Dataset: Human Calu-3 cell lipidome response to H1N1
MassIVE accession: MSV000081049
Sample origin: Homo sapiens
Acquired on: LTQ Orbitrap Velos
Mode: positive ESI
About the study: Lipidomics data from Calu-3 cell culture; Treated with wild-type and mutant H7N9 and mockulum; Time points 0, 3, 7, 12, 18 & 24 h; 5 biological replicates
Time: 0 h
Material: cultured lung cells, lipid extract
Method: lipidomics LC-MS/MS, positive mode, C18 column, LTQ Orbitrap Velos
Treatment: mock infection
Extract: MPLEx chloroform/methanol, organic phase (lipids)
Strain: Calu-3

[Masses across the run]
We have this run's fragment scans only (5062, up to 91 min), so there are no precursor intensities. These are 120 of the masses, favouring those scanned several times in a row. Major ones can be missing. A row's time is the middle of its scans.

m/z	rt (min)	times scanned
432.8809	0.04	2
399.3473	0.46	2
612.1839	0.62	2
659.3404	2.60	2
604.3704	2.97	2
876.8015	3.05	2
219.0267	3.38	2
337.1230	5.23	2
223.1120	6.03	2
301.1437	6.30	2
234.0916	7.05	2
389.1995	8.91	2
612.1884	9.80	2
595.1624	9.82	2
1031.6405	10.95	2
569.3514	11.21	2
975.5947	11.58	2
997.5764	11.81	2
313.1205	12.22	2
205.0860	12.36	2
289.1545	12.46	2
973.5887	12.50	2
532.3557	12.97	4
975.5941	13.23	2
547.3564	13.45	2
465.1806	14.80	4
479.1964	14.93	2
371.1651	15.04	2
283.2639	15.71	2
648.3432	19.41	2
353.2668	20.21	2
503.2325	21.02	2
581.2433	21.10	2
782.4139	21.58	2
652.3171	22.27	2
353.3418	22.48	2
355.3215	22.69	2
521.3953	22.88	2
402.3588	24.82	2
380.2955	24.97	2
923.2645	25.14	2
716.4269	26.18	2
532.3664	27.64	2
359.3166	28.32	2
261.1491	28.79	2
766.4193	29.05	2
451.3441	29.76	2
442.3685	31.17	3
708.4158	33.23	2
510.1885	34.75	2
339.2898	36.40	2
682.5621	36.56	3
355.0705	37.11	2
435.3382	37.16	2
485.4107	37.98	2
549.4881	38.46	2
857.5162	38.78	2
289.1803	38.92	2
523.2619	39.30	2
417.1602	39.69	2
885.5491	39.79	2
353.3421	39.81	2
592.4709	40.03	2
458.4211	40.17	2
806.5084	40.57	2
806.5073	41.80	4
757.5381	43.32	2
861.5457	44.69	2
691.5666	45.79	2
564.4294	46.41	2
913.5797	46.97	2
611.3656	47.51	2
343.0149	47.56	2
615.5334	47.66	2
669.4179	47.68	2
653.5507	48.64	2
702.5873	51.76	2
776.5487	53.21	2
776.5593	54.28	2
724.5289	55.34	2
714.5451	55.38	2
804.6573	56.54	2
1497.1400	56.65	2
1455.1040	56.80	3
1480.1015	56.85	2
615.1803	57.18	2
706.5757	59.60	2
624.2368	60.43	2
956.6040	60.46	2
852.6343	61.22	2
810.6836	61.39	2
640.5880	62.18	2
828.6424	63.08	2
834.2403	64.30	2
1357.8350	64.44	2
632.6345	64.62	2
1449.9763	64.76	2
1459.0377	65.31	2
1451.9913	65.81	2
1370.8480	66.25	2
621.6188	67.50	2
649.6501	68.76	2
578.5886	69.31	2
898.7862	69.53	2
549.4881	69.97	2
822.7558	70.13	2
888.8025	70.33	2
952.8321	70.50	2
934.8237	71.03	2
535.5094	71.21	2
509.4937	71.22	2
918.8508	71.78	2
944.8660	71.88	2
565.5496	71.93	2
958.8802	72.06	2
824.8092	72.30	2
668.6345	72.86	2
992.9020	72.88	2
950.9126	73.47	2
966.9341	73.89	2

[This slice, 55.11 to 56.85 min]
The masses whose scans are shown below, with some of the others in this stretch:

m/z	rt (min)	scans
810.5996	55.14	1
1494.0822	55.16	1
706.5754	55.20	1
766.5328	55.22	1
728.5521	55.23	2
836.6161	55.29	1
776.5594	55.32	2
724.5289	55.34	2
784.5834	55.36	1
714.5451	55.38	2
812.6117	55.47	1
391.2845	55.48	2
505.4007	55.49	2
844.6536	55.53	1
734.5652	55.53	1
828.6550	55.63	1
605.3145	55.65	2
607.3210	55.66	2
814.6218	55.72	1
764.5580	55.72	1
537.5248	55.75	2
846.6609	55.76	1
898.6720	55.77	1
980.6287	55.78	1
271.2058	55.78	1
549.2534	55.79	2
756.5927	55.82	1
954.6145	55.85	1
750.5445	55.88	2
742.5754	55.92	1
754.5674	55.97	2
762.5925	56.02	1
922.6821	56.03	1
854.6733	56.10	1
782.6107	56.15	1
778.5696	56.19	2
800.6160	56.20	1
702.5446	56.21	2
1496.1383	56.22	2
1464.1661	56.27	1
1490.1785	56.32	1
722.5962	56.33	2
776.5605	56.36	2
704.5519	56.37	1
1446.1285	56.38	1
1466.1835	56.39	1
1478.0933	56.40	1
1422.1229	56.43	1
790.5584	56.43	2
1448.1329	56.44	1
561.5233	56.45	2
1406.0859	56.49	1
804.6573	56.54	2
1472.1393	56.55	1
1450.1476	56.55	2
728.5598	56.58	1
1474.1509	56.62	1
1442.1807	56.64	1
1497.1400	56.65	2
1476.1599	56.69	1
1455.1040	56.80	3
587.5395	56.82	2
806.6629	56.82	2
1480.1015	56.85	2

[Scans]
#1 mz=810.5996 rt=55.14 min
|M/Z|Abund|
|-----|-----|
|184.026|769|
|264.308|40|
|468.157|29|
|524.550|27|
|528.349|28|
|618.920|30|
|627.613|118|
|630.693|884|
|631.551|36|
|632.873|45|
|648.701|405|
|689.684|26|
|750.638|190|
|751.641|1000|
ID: Best ion formula, uncertain: C46H85NO8P+. This scan alone may not settle the call. Much of the strong signal is not assigned to this ion.

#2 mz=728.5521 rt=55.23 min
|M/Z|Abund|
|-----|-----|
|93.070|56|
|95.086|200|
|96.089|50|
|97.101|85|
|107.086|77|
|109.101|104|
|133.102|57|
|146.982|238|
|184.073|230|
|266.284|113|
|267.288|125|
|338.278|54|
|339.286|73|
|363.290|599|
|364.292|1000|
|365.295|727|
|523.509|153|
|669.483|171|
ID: Small ions: 133.102 C10H13+, 109.101 C8H13+, 107.086 C8H11+, 97.101 C7H13+, 95.086 C7H11+, 93.070 C7H9+.

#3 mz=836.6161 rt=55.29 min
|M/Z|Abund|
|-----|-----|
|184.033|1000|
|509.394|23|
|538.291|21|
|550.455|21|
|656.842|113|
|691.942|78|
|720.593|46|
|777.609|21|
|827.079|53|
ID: Best ion formula, uncertain: C48H87NO8P+.

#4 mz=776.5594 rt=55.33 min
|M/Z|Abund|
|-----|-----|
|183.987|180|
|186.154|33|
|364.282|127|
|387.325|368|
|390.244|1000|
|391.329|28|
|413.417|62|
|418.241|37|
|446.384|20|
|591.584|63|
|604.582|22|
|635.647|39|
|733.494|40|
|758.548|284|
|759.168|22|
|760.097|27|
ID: Best ion formula, uncertain: C45H79NO7P+. This scan alone may not settle the call. (p = 0.72).
Peak formulas, by exact mass: 387.325: C26H43O2+; 390.244: C26H32NO2+; 591.584: C43H75+; 758.548: C45H77NO6P+ (loss of H2O)

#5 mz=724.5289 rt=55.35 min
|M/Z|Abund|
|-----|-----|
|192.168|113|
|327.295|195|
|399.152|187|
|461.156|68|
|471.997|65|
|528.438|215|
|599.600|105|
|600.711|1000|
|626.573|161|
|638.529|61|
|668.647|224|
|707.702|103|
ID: Composition C41H75NO7P+; not identified further. This scan alone may not settle the call.

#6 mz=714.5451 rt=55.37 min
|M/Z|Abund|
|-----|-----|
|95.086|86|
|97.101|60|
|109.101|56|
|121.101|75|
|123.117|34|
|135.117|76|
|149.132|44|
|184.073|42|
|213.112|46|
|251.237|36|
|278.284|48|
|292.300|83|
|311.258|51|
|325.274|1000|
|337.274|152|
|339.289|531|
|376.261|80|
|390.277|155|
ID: Ion C40H77NO7P+, likely [M+H]+ of C40H76NO7P; structure open. (p = 0.99).
Peak formulas, by exact mass: 95.086: C7H11+; 97.101: C7H13+; 109.101: C8H13+; 121.101: C9H13+; 135.117: C10H15+; 149.132: C11H17+; 184.073: C5H15NO4P+; 213.112: C11H17O4+; 278.284: C19H36N+; 292.300: C20H38N+; 311.258: C19H35O3+; 325.274: C20H37O3+; 337.274: C21H37O3+; 339.289: C21H39O3+; 376.261: C19H39NO4P+; 390.277: C20H41NO4P+

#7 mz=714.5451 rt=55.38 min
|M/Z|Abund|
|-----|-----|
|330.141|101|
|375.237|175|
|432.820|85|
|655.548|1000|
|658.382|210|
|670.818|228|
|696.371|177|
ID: Composition C40H77NO7P+; not identified further. This scan alone may not settle the call.

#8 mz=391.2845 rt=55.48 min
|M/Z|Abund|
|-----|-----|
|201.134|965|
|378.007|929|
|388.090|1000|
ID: Best ion formula, uncertain: C24H39O4+.

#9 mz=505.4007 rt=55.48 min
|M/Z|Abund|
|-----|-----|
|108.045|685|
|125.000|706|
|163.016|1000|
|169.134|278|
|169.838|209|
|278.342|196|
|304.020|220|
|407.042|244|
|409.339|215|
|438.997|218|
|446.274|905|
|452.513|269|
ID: Small ions: 169.134 C9H17N2O+, 108.045 C6H6NO+.

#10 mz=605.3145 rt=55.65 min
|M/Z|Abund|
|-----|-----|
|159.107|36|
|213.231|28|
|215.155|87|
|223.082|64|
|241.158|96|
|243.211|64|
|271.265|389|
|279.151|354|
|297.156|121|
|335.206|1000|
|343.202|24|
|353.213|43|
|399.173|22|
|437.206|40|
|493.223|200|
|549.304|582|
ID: Likely Bis (2,4-di-tert-butylphenyl) pentaerythritol diphosphite, CC(C)(C)c1ccc(OP2OCC3(CO2)COP(Oc2ccc(C(C)(C)C)cc2C(C)(C)C)OC3)c(C(C)(C)C)c1 (C33H50O6P2, [M+H]+). This scan alone may not settle the call. (p = 0.73).
Structure candidates for C33H50O6P2 [M+H]+, most likely first: Bis (2,4-di-tert-butylphenyl) pentaerythritol diphosphite, CC(C)(C)c1ccc(OP2OCC3(CO2)COP(Oc2ccc(C(C)(C)C)cc2C(C)(C)C)OC3)c(C(C)(C)C)c1: 0.73; other: 0.27
Peak formulas, by exact mass: 241.158: C17H21O+; 243.211: C18H27+; 353.213: C23H29O3+

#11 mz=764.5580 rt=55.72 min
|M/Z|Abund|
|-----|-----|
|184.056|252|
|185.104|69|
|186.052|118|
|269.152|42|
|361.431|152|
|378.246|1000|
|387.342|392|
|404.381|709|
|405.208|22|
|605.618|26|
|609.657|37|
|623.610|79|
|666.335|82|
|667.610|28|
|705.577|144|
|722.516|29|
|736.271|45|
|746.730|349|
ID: Best ion formula, uncertain: C44H79NO7P+. This scan alone may not settle the call.

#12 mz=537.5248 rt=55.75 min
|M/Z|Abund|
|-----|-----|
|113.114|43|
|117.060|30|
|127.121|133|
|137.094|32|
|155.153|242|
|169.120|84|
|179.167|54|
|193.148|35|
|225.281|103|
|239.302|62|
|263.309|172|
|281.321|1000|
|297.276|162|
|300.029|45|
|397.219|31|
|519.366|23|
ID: Candidate ion formulas, none certain: C35H69O3+ 0.09.

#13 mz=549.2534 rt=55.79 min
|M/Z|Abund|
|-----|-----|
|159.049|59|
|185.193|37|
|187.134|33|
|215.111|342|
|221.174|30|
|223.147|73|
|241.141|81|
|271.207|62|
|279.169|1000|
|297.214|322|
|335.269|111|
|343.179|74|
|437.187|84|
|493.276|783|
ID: Composition C29H43O6P2+; not identified further. This scan alone may not settle the call.

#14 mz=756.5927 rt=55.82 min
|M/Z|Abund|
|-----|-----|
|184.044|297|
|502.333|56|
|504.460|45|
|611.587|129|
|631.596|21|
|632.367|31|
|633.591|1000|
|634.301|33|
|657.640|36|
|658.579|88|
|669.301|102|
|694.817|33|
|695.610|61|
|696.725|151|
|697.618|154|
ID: Best ion formula, uncertain: C43H83NO7P+.

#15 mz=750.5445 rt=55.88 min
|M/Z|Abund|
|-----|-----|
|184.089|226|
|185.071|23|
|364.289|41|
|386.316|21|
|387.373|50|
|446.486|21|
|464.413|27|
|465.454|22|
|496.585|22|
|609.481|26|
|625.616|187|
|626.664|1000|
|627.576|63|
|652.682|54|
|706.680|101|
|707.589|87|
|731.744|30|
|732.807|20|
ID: Composition C43H77NO7P+; not identified further. This scan alone may not settle the call. Much of the strong signal is not assigned to this ion.

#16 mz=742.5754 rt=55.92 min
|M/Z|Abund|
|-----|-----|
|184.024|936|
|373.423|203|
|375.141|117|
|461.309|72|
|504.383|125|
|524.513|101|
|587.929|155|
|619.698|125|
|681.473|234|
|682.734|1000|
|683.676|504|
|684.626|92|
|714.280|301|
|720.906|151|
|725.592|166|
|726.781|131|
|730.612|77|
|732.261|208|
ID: Best ion formula, uncertain: C42H81NO7P+.

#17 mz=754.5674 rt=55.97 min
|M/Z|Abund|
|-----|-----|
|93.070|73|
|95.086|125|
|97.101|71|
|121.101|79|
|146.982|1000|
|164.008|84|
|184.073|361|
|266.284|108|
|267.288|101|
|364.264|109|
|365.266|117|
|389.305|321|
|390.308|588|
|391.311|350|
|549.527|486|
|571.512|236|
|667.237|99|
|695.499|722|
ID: Small ions: 121.101 C9H13+, 97.101 C7H13+, 95.086 C7H11+, 93.070 C7H9+.

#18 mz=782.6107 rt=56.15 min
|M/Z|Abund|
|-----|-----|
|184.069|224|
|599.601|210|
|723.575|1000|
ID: Best ion formula, uncertain: C45H85NO7P+. This scan alone may not settle the call.

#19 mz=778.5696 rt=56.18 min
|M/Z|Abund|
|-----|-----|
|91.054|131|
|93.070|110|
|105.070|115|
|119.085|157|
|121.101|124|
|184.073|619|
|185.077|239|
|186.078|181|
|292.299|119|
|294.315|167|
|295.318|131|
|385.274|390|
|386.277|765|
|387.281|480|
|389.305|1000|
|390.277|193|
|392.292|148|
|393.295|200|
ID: Small ions: 121.101 C9H13+, 119.085 C9H11+, 105.070 C8H9+, 93.070 C7H9+, 91.054 C7H7+.

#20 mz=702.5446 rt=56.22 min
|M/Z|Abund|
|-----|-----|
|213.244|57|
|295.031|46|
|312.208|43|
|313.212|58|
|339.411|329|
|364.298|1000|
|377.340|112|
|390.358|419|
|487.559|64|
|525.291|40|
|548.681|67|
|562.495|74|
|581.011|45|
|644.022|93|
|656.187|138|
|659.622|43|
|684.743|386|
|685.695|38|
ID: Probably PE 34:0, C39H78NO8P, as [M+H-H2O]+. (p = 0.75).
Peak formulas, by exact mass: 364.298: C19H43NO3P+; 390.358: C22H48NO4+; 562.495: C32H69NO4P+

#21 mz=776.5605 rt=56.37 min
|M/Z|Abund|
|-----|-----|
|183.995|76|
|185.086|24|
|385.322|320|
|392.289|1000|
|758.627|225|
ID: Composition C45H79NO7P+; not identified further. This scan alone may not settle the call.

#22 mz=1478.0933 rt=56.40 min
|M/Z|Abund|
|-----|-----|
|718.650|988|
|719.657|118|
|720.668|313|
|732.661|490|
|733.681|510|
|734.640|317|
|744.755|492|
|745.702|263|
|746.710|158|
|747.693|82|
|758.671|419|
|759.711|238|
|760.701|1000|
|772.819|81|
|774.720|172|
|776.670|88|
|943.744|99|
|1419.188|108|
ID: Best ion formula, uncertain: C82H156N2NaO14P2+. Another ion of the same compound would help confirm this. Much of the strong signal is not assigned to this ion.

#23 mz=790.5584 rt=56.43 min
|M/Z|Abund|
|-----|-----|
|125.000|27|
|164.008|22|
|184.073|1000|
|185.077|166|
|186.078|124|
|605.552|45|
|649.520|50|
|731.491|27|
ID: Ion C42H81NO10P+, likely [M+H]+ of C42H80NO10P; structure open. (p = 0.83). Likely class: Glycerophospholipids. This scan alone may not settle the call.
Peak formulas, by exact mass: 184.073: C5H15NO4P+; 605.552: C39H73O4+

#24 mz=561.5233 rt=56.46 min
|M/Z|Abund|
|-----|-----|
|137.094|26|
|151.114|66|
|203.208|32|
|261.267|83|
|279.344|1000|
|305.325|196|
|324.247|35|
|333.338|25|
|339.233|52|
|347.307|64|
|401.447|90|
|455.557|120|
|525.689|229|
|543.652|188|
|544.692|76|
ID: Best ion formula, uncertain: C37H69O3+. This scan alone may not settle the call. Much of the strong signal is not assigned to this ion.

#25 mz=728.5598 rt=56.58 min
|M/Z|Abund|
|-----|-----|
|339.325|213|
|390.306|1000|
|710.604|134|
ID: Best ion formula, uncertain: C41H79NO7P+. (p = 0.64).
Peak formulas, by exact mass: 339.325: C22H43O2+

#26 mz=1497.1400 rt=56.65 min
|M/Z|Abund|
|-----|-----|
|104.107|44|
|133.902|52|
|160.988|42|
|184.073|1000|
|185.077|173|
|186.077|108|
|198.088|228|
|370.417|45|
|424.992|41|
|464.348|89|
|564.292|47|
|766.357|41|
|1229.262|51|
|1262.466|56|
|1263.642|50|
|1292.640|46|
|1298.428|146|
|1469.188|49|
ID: Best ion formula, uncertain: C84H160N3O14P2+.
Peak formulas, by exact mass: 104.107: C5H14NO+; 184.073: C5H15NO4P+; 198.088: C6H17NO4P+; 370.417: C23H52N3+; 464.348: C26H46N3O4+

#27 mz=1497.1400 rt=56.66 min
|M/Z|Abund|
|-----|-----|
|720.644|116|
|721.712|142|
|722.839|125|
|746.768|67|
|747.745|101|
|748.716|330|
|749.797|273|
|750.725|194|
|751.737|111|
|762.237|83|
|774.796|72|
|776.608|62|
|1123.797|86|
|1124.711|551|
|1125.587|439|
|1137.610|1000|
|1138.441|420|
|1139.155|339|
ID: Best ion formula, uncertain: C84H160N3O14P2+. Another ion of the same compound would help confirm this. Much of the strong signal is not assigned to this ion.

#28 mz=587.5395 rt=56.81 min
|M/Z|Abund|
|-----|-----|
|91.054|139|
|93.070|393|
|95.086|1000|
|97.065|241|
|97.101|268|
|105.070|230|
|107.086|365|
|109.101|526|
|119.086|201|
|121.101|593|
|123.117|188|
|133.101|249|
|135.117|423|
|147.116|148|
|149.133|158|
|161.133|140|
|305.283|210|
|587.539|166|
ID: Best ion formula, uncertain: C39H71O3+. (p = 0.71).
Peak formulas, by exact mass: 91.054: C7H7+; 93.070: C7H9+; 95.086: C7H11+; 97.065: C6H9O+; 97.101: C7H13+; 105.070: C8H9+; 107.086: C8H11+; 109.101: C8H13+; 119.086: C9H11+; 121.101: C9H13+; 123.117: C9H15+; 133.101: C10H13+; 135.117: C10H15+; 147.116: C11H15+; 149.133: C11H17+; 161.133: C12H17+; 305.283: C21H37O+; 587.539: precursor

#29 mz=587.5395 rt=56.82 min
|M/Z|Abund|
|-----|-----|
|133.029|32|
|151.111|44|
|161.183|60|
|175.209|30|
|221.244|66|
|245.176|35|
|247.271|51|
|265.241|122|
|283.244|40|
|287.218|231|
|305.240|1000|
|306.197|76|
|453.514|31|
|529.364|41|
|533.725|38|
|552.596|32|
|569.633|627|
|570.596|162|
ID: Best ion formula, uncertain: C39H71O3+. This scan alone may not settle the call. Much of the strong signal is not assigned to this ion.

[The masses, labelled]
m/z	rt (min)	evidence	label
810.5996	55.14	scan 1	tentatively C46H85NO8P+ (the spectrum may be mixed)
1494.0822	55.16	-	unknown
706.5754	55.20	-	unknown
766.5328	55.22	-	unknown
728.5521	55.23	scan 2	unknown
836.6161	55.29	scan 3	tentatively C48H87NO8P+
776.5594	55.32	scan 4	tentatively C45H79NO7P+
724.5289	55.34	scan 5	probably C41H75NO7P+
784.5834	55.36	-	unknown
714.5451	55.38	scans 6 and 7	probably C40H76NO7P [M+H]+
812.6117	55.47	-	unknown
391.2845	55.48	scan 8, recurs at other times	tentatively C24H39O4+ (perhaps background, or a peak's tail)
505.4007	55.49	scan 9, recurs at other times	unknown (perhaps background, or a peak's tail)
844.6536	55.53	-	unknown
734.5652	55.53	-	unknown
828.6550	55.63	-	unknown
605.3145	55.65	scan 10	likely Bis (2,4-di-tert-butylphenyl) pentaerythritol diphosphite, C33H50O6P2 [M+H]+, usually a lab contaminant
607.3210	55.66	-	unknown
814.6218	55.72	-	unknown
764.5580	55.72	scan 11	tentatively C44H79NO7P+
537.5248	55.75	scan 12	unknown
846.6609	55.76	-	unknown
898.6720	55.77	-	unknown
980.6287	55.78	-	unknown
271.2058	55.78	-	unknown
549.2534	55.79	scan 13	probably C29H43O6P2+
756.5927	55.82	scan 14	tentatively C43H83NO7P+
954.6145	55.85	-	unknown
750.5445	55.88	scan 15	probably C43H77NO7P+ (the spectrum may be mixed)
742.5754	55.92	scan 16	tentatively C42H81NO7P+
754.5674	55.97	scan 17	unknown
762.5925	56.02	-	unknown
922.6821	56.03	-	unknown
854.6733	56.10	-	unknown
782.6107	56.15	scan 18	tentatively C45H85NO7P+
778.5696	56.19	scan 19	unknown
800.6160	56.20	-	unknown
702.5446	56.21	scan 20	likely PE 34:0, C39H78NO8P [M+H-H2O]+
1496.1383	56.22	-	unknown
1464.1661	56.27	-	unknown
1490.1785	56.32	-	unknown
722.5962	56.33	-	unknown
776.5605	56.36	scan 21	probably C45H79NO7P+
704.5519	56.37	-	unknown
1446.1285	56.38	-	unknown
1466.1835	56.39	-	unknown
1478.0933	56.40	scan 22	tentatively C82H156N2NaO14P2+ (the spectrum may be mixed)
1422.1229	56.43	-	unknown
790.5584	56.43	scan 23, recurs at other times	probably C42H80NO10P [M+H]+ (perhaps background, or a peak's tail)
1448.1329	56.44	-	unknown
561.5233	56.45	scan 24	tentatively C37H69O3+ (the spectrum may be mixed)
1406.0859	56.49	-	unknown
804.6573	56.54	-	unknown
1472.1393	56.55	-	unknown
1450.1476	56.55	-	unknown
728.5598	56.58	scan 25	tentatively C41H79NO7P+
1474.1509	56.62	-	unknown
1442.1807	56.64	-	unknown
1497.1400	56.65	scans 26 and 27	tentatively C84H160N3O14P2+
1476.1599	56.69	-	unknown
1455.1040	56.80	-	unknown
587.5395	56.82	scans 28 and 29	tentatively C39H71O3+
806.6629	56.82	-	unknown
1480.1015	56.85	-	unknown